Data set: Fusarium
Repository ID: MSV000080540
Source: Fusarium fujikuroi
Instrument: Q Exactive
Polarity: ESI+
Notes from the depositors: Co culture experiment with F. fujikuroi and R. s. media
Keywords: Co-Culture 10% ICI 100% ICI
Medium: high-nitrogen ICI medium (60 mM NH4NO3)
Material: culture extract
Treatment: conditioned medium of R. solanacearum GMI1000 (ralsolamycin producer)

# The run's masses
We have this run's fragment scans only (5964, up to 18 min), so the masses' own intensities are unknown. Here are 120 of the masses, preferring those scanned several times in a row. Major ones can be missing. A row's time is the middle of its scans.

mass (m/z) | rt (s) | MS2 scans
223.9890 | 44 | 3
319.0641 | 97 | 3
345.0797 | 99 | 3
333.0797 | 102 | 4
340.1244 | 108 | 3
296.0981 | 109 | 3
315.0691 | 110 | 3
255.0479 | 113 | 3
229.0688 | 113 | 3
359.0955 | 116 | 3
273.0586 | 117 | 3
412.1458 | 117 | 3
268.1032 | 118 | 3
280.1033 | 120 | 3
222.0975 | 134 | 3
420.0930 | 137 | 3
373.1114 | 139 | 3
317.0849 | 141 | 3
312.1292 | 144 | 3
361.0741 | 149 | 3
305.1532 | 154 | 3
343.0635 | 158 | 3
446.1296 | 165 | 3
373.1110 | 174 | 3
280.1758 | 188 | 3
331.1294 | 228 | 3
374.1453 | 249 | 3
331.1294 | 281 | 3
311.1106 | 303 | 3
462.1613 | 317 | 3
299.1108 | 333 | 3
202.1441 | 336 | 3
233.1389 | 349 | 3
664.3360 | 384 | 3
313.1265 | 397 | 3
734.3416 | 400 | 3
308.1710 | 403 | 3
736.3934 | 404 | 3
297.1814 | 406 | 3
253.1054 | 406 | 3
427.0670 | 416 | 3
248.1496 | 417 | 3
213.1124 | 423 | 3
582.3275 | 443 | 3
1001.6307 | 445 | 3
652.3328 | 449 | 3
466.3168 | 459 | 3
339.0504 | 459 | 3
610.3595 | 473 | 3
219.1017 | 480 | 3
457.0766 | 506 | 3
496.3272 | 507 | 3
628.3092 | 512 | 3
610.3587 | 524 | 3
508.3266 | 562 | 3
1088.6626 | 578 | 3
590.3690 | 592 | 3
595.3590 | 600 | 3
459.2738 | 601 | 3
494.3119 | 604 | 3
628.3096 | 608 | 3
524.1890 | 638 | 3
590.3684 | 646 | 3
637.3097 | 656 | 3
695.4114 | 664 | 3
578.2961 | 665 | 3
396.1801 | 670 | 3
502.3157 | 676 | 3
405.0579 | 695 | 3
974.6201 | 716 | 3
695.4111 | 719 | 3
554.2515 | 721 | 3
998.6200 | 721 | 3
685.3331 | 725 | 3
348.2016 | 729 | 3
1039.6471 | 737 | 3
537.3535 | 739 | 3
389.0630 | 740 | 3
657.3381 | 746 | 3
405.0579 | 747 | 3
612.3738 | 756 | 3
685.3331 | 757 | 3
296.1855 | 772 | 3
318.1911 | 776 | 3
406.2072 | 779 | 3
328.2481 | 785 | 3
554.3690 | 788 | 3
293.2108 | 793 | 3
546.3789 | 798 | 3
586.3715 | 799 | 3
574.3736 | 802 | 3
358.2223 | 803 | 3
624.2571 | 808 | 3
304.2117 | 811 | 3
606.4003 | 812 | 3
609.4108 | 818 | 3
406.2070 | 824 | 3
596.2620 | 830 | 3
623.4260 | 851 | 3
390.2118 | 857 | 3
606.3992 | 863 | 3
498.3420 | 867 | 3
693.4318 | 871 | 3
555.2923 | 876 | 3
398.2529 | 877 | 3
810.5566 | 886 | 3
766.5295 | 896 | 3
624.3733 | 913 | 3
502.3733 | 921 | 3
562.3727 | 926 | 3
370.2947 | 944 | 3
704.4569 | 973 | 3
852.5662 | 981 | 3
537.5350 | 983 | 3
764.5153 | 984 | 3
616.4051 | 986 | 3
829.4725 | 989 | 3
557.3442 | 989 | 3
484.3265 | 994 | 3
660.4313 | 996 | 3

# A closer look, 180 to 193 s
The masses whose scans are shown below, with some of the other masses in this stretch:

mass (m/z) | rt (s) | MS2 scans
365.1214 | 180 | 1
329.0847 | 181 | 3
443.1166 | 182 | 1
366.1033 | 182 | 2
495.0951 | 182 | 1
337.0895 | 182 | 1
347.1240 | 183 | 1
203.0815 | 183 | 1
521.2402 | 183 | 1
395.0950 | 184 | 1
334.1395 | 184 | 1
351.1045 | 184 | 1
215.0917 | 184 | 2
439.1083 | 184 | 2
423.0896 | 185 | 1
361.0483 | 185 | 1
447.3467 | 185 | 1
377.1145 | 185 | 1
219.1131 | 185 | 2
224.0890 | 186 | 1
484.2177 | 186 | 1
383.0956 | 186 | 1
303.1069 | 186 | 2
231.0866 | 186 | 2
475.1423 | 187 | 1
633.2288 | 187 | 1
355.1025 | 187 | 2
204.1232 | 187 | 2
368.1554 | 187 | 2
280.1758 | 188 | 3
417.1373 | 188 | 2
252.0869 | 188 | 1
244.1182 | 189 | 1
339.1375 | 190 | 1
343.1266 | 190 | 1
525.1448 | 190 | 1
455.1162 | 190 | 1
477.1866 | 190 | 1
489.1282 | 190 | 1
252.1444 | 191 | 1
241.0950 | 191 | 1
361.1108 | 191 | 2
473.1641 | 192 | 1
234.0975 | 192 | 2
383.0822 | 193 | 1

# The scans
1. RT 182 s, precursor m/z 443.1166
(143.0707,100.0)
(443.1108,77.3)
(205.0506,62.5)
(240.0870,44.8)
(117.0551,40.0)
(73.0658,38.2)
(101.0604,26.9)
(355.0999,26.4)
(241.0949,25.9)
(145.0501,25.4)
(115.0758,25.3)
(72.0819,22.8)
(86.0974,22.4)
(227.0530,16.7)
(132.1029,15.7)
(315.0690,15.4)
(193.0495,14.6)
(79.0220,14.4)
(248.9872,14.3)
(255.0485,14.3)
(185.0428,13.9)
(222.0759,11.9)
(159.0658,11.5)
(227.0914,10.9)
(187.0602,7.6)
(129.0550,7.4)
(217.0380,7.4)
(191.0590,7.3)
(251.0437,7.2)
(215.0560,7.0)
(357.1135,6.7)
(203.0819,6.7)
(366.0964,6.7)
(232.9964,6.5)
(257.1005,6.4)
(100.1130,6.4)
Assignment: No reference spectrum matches. No confident formula. Fragments with one fitting formula: 159.0658 C7H11O4+, 145.0501 C6H9O4+, 132.1029 C6H14NO2+, 129.0550 C6H9O3+, 117.0551 C5H9O3+, 115.0758 C6H11O2+, 101.0604 C5H9O2+, 100.1130 C6H14N+, 86.0974 C5H12N+. Often a marker: 86.0974 (leucine or isoleucine immonium); isomers are possible.

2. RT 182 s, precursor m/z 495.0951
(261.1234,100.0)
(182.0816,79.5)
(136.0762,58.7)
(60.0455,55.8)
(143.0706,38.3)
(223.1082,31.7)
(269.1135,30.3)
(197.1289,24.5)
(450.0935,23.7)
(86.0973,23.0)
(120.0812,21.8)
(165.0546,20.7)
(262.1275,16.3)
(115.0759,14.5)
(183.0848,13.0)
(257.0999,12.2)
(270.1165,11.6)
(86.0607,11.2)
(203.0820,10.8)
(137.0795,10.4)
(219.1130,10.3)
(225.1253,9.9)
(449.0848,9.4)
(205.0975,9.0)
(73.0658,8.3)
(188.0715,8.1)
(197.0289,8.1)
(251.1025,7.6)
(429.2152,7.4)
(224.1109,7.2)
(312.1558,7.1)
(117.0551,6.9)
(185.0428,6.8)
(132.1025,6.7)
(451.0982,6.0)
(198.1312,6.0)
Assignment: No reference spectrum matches. No confident formula. Fragments with one fitting formula: 136.0762 C8H10NO+, 132.1025 C6H14NO2+, 120.0812 C8H10N+, 117.0551 C5H9O3+, 115.0759 C6H11O2+, 86.0973 C5H12N+, 86.0607 C4H8NO+. Often a marker: 136.0762 (tyrosine immonium), 120.0812 (phenylalanine immonium), 86.0973 (leucine or isoleucine immonium); isomers are possible.

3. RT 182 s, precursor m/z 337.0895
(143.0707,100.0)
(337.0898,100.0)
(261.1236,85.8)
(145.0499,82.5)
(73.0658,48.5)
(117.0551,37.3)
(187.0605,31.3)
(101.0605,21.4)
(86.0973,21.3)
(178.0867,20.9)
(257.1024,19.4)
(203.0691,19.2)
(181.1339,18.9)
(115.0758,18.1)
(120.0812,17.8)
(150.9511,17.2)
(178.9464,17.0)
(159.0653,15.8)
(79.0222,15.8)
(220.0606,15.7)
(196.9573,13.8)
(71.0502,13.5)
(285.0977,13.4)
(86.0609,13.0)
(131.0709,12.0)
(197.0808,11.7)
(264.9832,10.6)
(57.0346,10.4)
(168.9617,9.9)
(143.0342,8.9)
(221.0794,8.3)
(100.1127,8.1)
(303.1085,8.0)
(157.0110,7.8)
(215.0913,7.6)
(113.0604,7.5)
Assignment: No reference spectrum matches. No confident formula. Fragments with one fitting formula: 131.0709 C6H11O3+, 120.0812 C8H10N+, 117.0551 C5H9O3+, 115.0758 C6H11O2+, 113.0604 C6H9O2+, 101.0605 C5H9O2+, 100.1127 C6H14N+, 86.0973 C5H12N+, 86.0609 C4H8NO+. Often a marker: 120.0812 (phenylalanine immonium), 86.0973 (leucine or isoleucine immonium); isomers are possible.

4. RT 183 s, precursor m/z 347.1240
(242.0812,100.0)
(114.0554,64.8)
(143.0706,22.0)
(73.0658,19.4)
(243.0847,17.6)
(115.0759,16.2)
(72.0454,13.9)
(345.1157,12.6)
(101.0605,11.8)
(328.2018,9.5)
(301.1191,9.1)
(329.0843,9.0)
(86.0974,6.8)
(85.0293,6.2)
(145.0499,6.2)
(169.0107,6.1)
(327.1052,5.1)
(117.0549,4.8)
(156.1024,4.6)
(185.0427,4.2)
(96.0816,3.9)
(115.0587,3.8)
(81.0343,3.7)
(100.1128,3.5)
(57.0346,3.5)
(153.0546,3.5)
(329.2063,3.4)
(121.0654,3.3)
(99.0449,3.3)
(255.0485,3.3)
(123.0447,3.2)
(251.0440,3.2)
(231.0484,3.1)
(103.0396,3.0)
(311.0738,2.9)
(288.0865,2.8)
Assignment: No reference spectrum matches. Candidate ion formulas, none certain: C17H19N2O6+, score 0.82. The first would be C17H18N2O6 as [M+H]+. If C17H19N2O6+: fragment formulas: 301.1191 C16H17N2O4+, 242.0812 C14H12NO3+, 156.1024 C8H14NO2+, 145.0499 C6H9O4+, 117.0549 C5H9O3+, 115.0759 C6H11O2+, 114.0554 C5H8NO2+, 101.0605 C5H9O2+, 86.0974 C5H12N+, 85.0293 C4H5O2+, 73.0658 C4H9O+, 72.0454 C3H6NO+.

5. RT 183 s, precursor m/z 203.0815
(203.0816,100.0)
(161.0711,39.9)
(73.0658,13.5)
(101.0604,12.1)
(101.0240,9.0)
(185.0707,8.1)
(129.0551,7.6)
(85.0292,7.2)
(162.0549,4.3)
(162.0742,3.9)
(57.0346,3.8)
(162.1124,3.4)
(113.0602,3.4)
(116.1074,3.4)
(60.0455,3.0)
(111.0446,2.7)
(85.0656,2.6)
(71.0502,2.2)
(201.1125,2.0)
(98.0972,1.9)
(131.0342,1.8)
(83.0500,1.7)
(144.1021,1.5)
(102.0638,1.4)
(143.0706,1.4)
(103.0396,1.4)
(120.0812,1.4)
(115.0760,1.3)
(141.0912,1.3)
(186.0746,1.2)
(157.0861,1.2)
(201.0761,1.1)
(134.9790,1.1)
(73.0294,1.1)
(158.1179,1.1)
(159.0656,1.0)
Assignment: Likely formula C11H10N2O2 ([M+H]+, ion C11H11N2O2+). Confidence 0.98.
Peaks: m/z 57.0346 C3H5O+ loss of C8H6N2O; m/z 60.0455 C2H6NO+ loss of C9H5NO; m/z 71.0502 C4H7O+ loss of C7H4N2O; m/z 83.0500 C5H7O+ loss of C6H4N2O; m/z 85.0292 C4H5O2+ loss of C7H6N2; m/z 111.0446 C6H7O2+ loss of C5H4N2; m/z 161.0711 C9H9N2O+ loss of C2H2O; m/z 162.0549 C9H8NO2+ loss of C2H3N; m/z 185.0707 C11H9N2O+ loss of H2O; m/z 203.0816 precursor

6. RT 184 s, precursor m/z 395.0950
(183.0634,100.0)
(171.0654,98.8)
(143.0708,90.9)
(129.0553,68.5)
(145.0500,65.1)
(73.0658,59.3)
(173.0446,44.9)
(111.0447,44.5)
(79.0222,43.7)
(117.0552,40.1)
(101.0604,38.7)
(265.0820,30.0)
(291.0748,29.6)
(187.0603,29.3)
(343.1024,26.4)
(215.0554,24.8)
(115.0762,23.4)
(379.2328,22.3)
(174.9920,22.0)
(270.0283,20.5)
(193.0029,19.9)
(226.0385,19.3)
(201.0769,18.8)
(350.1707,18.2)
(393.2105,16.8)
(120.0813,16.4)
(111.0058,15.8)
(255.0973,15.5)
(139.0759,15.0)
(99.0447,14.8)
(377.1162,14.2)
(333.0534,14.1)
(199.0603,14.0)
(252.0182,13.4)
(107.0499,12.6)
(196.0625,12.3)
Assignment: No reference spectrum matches. No confident formula. Fragments with one fitting formula: 129.0553 C6H9O3+, 120.0813 C8H10N+, 117.0552 C5H9O3+, 115.0762 C6H11O2+, 111.0447 C6H7O2+, 107.0499 C7H7O+, 101.0604 C5H9O2+, 99.0447 C5H7O2+. Often a marker: 120.0813 (phenylalanine immonium); isomers are possible.

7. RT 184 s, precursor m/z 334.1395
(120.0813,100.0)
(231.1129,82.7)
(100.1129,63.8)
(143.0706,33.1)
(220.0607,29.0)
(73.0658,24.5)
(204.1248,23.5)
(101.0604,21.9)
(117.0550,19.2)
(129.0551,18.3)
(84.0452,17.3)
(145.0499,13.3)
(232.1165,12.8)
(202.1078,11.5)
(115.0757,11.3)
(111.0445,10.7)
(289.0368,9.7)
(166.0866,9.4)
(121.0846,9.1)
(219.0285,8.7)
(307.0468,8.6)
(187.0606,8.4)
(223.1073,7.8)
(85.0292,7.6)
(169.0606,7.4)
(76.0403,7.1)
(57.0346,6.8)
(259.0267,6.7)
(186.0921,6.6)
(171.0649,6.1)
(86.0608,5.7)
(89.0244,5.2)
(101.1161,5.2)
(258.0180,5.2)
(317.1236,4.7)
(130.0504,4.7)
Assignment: Best ion formula, uncertain: C16H20N3O5+. Confidence 0.60.
Peaks: m/z 57.0346 C3H5O+; m/z 73.0658 C4H9O+; m/z 76.0403 C2H6NO2+; m/z 84.0452 C4H6NO+; m/z 85.0292 C4H5O2+; m/z 86.0608 C4H8NO+; m/z 89.0244 C3H5O3+; m/z 100.1129 C6H14N+; m/z 101.0604 C5H9O2+; m/z 111.0445 C6H7O2+; m/z 115.0757 C6H11O2+; m/z 117.0550 C5H9O3+; m/z 120.0813 C8H10N+; m/z 129.0551 C6H9O3+; m/z 130.0504 C5H8NO3+; m/z 145.0499 C6H9O4+ loss of C10H11N3O; m/z 166.0866 C9H12NO2+ loss of C7H8N2O3; m/z 169.0606 C7H9N2O3+ loss of C9H11NO2; m/z 171.0649 C8H11O4+ loss of C8H9N3O; m/z 186.0921 C12H12NO+ loss of C4H8N2O4; m/z 187.0606 C8H11O5+ loss of C8H9N3; m/z 202.1078 C9H16NO4+ loss of C7H4N2O; m/z 220.0607 C11H10NO4+ loss of C5H10N2O; m/z 231.1129 C13H15N2O2+ loss of C3H5NO3

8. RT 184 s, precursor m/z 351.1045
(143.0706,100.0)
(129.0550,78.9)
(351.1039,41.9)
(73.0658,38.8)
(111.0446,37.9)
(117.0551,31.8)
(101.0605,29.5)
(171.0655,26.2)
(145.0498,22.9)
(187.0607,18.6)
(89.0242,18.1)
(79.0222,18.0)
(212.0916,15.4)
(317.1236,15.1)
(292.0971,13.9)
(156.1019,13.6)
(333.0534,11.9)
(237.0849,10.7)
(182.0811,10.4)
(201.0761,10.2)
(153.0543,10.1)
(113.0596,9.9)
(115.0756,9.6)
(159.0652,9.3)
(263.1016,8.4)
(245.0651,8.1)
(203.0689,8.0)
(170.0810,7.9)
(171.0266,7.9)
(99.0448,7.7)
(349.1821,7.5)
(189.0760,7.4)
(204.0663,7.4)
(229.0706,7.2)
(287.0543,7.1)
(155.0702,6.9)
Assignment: Likely formula C15H20O8 ([M+Na]+, ion C15H20NaO8+). A better scan would help confirm this. Confidence 0.72.
Peaks: m/z 73.0658 C4H9O+; m/z 89.0242 C3H5O3+; m/z 99.0448 C5H7O2+; m/z 101.0605 C5H9O2+; m/z 111.0446 C6H7O2+; m/z 113.0596 C6H9O2+; m/z 115.0756 C6H11O2+; m/z 117.0551 C5H9O3+; m/z 129.0550 C6H9O3+; m/z 145.0498 C6H9O4+; m/z 153.0543 C8H9O3+ loss of C7H11NaO5; m/z 155.0702 C8H11O3+ loss of C7H9NaO5; m/z 159.0652 C7H11O4+ loss of C8H9NaO4; m/z 171.0266 C5H8NaO5+ loss of C10H12O3; m/z 171.0655 C8H11O4+ loss of C7H9NaO4; m/z 187.0607 C8H11O5+ loss of C7H9NaO3; m/z 189.0760 C8H13O5+ loss of C7H7NaO3; m/z 201.0761 C9H13O5+ loss of C6H7NaO3; m/z 203.0689 C10H12NaO3+ loss of C5H8O5; m/z 229.0706 C10H13O6+ loss of C5H7NaO2; m/z 351.1039 precursor

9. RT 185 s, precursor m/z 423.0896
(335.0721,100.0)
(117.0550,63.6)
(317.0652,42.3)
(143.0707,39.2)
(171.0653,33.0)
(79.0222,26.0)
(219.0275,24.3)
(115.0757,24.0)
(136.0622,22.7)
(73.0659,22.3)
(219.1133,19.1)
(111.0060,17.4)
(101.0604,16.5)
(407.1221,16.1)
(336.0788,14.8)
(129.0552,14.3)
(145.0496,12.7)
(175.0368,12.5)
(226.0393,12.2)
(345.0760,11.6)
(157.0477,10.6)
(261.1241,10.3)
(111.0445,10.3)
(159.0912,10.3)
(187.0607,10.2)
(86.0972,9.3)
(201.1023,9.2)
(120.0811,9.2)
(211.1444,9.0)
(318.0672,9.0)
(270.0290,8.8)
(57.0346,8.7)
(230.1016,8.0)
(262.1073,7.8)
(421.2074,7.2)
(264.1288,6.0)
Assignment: Best ion formula, uncertain: C17H20NaO11+. Confidence 0.56.
Peaks: m/z 57.0346 C3H5O+; m/z 73.0659 C4H9O+; m/z 101.0604 C5H9O2+; m/z 111.0060 C3H4NaO3+; m/z 111.0445 C6H7O2+; m/z 115.0757 C6H11O2+; m/z 117.0550 C5H9O3+; m/z 129.0552 C6H9O3+; m/z 145.0496 C6H9O4+; m/z 157.0477 C5H10NaO4+; m/z 171.0653 C8H11O4+; m/z 175.0368 C8H8NaO3+; m/z 187.0607 C8H11O5+; m/z 219.0275 C9H8NaO5+; m/z 317.0652 C14H14NaO7+ loss of C3H6O4

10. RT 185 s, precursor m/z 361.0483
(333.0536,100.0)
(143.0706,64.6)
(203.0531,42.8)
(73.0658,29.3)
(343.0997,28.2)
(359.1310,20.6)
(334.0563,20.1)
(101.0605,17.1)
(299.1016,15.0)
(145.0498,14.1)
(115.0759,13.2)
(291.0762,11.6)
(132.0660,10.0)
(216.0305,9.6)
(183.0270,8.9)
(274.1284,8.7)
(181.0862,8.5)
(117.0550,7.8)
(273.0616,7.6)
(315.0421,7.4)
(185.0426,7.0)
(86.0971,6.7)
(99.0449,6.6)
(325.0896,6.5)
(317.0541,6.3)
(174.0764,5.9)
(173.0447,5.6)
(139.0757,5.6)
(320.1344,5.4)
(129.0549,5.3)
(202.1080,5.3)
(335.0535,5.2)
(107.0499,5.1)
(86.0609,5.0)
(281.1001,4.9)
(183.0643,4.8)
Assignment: Best ion formula, uncertain: C16H13N2O6S+.

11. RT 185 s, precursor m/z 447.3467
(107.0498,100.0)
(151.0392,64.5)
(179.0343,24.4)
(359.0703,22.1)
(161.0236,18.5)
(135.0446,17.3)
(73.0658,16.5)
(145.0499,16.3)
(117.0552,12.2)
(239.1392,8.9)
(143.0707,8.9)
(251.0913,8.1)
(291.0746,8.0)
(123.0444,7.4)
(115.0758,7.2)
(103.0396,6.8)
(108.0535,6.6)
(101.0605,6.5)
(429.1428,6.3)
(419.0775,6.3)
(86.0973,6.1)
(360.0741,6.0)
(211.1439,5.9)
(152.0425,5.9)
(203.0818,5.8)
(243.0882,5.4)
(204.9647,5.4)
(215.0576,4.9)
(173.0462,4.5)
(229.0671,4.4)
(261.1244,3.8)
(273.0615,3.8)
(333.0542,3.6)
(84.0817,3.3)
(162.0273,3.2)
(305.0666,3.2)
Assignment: Best ion formula, uncertain: C28H47O4+. Confidence 0.65.
Peaks: m/z 73.0658 C4H9O+; m/z 101.0605 C5H9O2+; m/z 103.0396 C4H7O3+; m/z 107.0498 C7H7O+; m/z 115.0758 C6H11O2+; m/z 117.0552 C5H9O3+; m/z 123.0444 C7H7O2+; m/z 135.0446 C8H7O2+; m/z 145.0499 C6H9O4+; m/z 151.0392 C8H7O3+; m/z 161.0236 C9H5O3+; m/z 179.0343 C9H7O4+

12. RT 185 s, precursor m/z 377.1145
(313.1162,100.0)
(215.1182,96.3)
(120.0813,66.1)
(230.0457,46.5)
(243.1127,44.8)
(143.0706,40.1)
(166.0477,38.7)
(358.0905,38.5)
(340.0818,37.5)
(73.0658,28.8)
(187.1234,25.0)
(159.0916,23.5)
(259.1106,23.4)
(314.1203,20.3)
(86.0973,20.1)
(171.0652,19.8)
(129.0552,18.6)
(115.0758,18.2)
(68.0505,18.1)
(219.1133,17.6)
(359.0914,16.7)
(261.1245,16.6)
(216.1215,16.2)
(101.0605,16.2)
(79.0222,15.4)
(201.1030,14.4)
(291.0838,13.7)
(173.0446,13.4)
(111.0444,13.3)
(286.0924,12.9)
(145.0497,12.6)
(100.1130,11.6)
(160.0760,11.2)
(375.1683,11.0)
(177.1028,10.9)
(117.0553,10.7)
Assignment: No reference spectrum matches. No confident formula. Fragments with one fitting formula: 159.0916 C10H11N2+, 129.0552 C6H9O3+, 120.0813 C8H10N+, 117.0553 C5H9O3+, 115.0758 C6H11O2+, 111.0444 C6H7O2+, 101.0605 C5H9O2+, 100.1130 C6H14N+, 86.0973 C5H12N+. Often a marker: 159.0916 (tryptophan immonium), 120.0813 (phenylalanine immonium), 86.0973 (leucine or isoleucine immonium); isomers are possible.

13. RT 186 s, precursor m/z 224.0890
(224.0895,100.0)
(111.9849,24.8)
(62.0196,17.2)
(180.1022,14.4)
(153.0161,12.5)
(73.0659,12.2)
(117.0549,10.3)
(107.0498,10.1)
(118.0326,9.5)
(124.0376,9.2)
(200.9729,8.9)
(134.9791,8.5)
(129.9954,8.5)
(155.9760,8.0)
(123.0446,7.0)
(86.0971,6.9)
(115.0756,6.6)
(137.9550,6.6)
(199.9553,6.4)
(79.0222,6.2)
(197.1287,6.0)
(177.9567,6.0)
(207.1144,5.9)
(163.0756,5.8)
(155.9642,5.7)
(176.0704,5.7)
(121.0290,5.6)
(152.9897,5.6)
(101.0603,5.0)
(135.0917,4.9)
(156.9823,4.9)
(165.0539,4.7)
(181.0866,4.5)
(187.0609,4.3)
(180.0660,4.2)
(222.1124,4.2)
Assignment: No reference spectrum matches. No confident formula. Fragments with one fitting formula: 117.0549 C5H9O3+, 115.0756 C6H11O2+, 101.0603 C5H9O2+, 86.0971 C5H12N+. Often a marker: 86.0971 (leucine or isoleucine immonium); isomers are possible.

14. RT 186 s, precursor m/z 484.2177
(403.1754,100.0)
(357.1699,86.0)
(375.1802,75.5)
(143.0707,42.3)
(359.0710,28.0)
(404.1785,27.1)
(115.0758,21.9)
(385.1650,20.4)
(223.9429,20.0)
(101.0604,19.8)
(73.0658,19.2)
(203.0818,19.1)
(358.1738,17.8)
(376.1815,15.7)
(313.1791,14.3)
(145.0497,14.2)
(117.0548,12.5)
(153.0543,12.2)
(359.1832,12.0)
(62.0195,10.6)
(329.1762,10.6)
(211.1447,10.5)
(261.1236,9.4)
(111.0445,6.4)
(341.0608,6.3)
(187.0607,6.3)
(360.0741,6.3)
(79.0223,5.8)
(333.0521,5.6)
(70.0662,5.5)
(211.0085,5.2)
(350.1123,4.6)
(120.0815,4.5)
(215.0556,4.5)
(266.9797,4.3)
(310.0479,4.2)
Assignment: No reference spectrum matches. No confident formula. Fragments with one fitting formula: 117.0548 C5H9O3+, 115.0758 C6H11O2+, 111.0445 C6H7O2+, 101.0604 C5H9O2+.

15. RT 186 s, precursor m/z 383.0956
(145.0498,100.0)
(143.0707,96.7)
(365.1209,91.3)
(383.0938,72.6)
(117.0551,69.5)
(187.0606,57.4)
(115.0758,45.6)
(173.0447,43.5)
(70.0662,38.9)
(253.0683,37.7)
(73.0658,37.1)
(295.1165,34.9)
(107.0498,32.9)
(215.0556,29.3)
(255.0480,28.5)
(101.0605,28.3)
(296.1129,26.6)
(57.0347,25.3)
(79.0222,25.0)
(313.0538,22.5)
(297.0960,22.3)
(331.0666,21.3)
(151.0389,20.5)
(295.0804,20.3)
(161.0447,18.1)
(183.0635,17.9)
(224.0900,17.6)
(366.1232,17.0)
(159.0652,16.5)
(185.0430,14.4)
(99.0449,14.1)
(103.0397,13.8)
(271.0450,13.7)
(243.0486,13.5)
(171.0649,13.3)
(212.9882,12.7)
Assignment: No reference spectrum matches. No confident formula. Mass differences fit C3H2O3 to 297.0960. Fragments with one fitting formula: 117.0551 C5H9O3+, 115.0758 C6H11O2+, 107.0498 C7H7O+, 103.0397 C4H7O3+, 101.0605 C5H9O2+, 99.0449 C5H7O2+.

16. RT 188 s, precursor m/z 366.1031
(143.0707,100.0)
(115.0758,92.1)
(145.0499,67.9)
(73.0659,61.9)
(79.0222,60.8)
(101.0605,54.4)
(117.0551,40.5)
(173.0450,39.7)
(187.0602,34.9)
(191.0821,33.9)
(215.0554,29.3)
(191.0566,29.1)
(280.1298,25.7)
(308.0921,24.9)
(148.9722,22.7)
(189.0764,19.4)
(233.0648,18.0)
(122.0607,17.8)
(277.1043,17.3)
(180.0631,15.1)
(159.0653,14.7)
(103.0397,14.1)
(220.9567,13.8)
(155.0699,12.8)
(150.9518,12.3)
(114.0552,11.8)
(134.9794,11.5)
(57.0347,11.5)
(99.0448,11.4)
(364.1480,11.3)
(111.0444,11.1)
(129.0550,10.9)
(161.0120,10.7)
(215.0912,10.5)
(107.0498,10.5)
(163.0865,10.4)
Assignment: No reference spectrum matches. No confident formula. Fragments with one fitting formula: 129.0550 C6H9O3+, 122.0607 C7H8NO+, 117.0551 C5H9O3+, 115.0758 C6H11O2+, 114.0552 C5H8NO2+, 111.0444 C6H7O2+, 107.0498 C7H7O+, 103.0397 C4H7O3+, 101.0605 C5H9O2+, 99.0448 C5H7O2+.

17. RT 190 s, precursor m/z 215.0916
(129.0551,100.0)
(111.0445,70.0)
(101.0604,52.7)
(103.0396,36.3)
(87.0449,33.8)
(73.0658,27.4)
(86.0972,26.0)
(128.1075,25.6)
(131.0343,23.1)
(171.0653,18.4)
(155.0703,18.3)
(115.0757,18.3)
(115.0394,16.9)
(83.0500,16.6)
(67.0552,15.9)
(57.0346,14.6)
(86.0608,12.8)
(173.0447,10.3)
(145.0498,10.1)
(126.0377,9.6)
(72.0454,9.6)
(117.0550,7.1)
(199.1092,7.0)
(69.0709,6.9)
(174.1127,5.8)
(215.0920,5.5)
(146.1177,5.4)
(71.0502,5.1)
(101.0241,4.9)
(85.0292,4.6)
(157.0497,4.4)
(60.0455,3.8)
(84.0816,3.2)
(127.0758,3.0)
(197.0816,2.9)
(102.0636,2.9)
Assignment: Level 4: C10H15O5+.
Peaks: m/z 57.0346 C3H5O+ loss of C7H10O4; m/z 67.0552 C5H7+ loss of C5H8O5; m/z 69.0709 C5H9+ loss of C5H6O5; m/z 71.0502 C4H7O+ loss of C6H8O4; m/z 73.0658 C4H9O+ loss of C6H6O4; m/z 83.0500 C5H7O+ loss of C5H8O4; m/z 85.0292 C4H5O2+ loss of C6H10O3; m/z 87.0449 C4H7O2+ loss of C6H8O3; m/z 101.0241 C4H5O3+ loss of C6H10O2; m/z 101.0604 C5H9O2+ loss of C5H6O3; m/z 103.0396 C4H7O3+ loss of C6H8O2; m/z 111.0445 C6H7O2+ loss of C4H8O3; m/z 115.0394 C5H7O3+ loss of C5H8O2; m/z 115.0757 C6H11O2+ loss of C4H4O3; m/z 117.0550 C5H9O3+ loss of C5H6O2; m/z 129.0551 C6H9O3+ loss of C4H6O2; m/z 131.0343 C5H7O4+ loss of C5H8O; m/z 145.0498 C6H9O4+ loss of C4H6O; m/z 155.0703 C8H11O3+ loss of C2H4O2; m/z 157.0497 C7H9O4+ loss of C3H6O; m/z 171.0653 C8H11O4+ loss of C2H4O; m/z 173.0447 C7H9O5+ loss of C3H6; m/z 215.0920 precursor

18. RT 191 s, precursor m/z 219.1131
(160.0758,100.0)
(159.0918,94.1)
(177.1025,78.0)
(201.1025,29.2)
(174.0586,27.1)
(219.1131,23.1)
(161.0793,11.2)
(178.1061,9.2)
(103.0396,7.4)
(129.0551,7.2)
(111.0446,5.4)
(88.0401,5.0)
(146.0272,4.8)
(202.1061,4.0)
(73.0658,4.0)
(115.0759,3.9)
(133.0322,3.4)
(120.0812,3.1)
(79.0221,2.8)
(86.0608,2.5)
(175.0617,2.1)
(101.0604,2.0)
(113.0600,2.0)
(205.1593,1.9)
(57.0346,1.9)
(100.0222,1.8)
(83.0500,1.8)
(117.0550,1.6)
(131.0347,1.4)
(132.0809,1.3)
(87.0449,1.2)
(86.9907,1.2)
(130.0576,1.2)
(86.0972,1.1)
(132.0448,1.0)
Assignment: Likely formula C12H14N2O2 ([M+H]+, ion C12H15N2O2+). Confidence 0.94.
Peaks: m/z 88.0401 C3H6NO2+ loss of C9H9N; m/z 111.0446 C6H7O2+ loss of C6H8N2; m/z 159.0918 C10H11N2+ loss of C2H4O2; m/z 160.0758 C10H10NO+ loss of C2H5NO; m/z 177.1025 C10H13N2O+ loss of C2H2O; m/z 201.1025 C12H13N2O+ loss of H2O; m/z 219.1131 precursor

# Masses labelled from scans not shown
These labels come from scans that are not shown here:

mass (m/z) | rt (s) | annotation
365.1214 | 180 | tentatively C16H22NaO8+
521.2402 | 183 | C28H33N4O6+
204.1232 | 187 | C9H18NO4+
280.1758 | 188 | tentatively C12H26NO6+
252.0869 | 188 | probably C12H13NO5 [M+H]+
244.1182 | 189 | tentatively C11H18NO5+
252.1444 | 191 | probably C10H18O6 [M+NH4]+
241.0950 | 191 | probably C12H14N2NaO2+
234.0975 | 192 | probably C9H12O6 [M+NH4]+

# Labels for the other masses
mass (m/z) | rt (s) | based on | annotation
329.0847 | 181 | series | likely a PEG-type polymer or detergent, in a series 44.026 Da apart in neutral mass
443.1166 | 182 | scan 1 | unlabelled
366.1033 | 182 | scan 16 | unlabelled
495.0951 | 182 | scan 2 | unlabelled
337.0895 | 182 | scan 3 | unlabelled
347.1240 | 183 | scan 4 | unlabelled
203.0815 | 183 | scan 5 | probably C11H10N2O2 [M+H]+
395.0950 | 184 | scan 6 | unlabelled
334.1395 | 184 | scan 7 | tentatively C16H20N3O5+
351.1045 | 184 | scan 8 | probably C15H20O8 [M+Na]+
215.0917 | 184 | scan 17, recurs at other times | C10H15O5+ (perhaps background, or a peak's tail)
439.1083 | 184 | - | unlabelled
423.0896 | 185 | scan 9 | tentatively C17H20NaO11+
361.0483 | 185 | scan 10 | tentatively C16H13N2O6S+
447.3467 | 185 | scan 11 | tentatively C28H47O4+
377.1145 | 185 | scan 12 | unlabelled
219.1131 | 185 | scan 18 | probably C12H14N2O2 [M+H]+
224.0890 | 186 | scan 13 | unlabelled
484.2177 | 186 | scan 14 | unlabelled
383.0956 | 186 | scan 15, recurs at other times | unlabelled (perhaps background, or a peak's tail)
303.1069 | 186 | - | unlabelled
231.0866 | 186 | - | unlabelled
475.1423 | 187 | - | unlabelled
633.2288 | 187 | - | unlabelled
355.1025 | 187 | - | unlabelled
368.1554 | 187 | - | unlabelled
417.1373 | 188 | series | likely a PEG-type polymer or detergent, in a series 44.026 Da apart in neutral mass
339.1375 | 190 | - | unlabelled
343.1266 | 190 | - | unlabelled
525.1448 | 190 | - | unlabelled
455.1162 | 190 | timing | probably [2M+Na]+ of the molecule that gives 234.0975 (C9H12O6)
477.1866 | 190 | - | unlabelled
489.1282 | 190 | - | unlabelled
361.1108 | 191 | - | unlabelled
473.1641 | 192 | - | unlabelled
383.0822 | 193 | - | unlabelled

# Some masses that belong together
- At 192 s, 2 masses probably come from one molecule, C9H12O6: 234.0975 [M+NH4]+ and 455.1162 [2M+Na]+.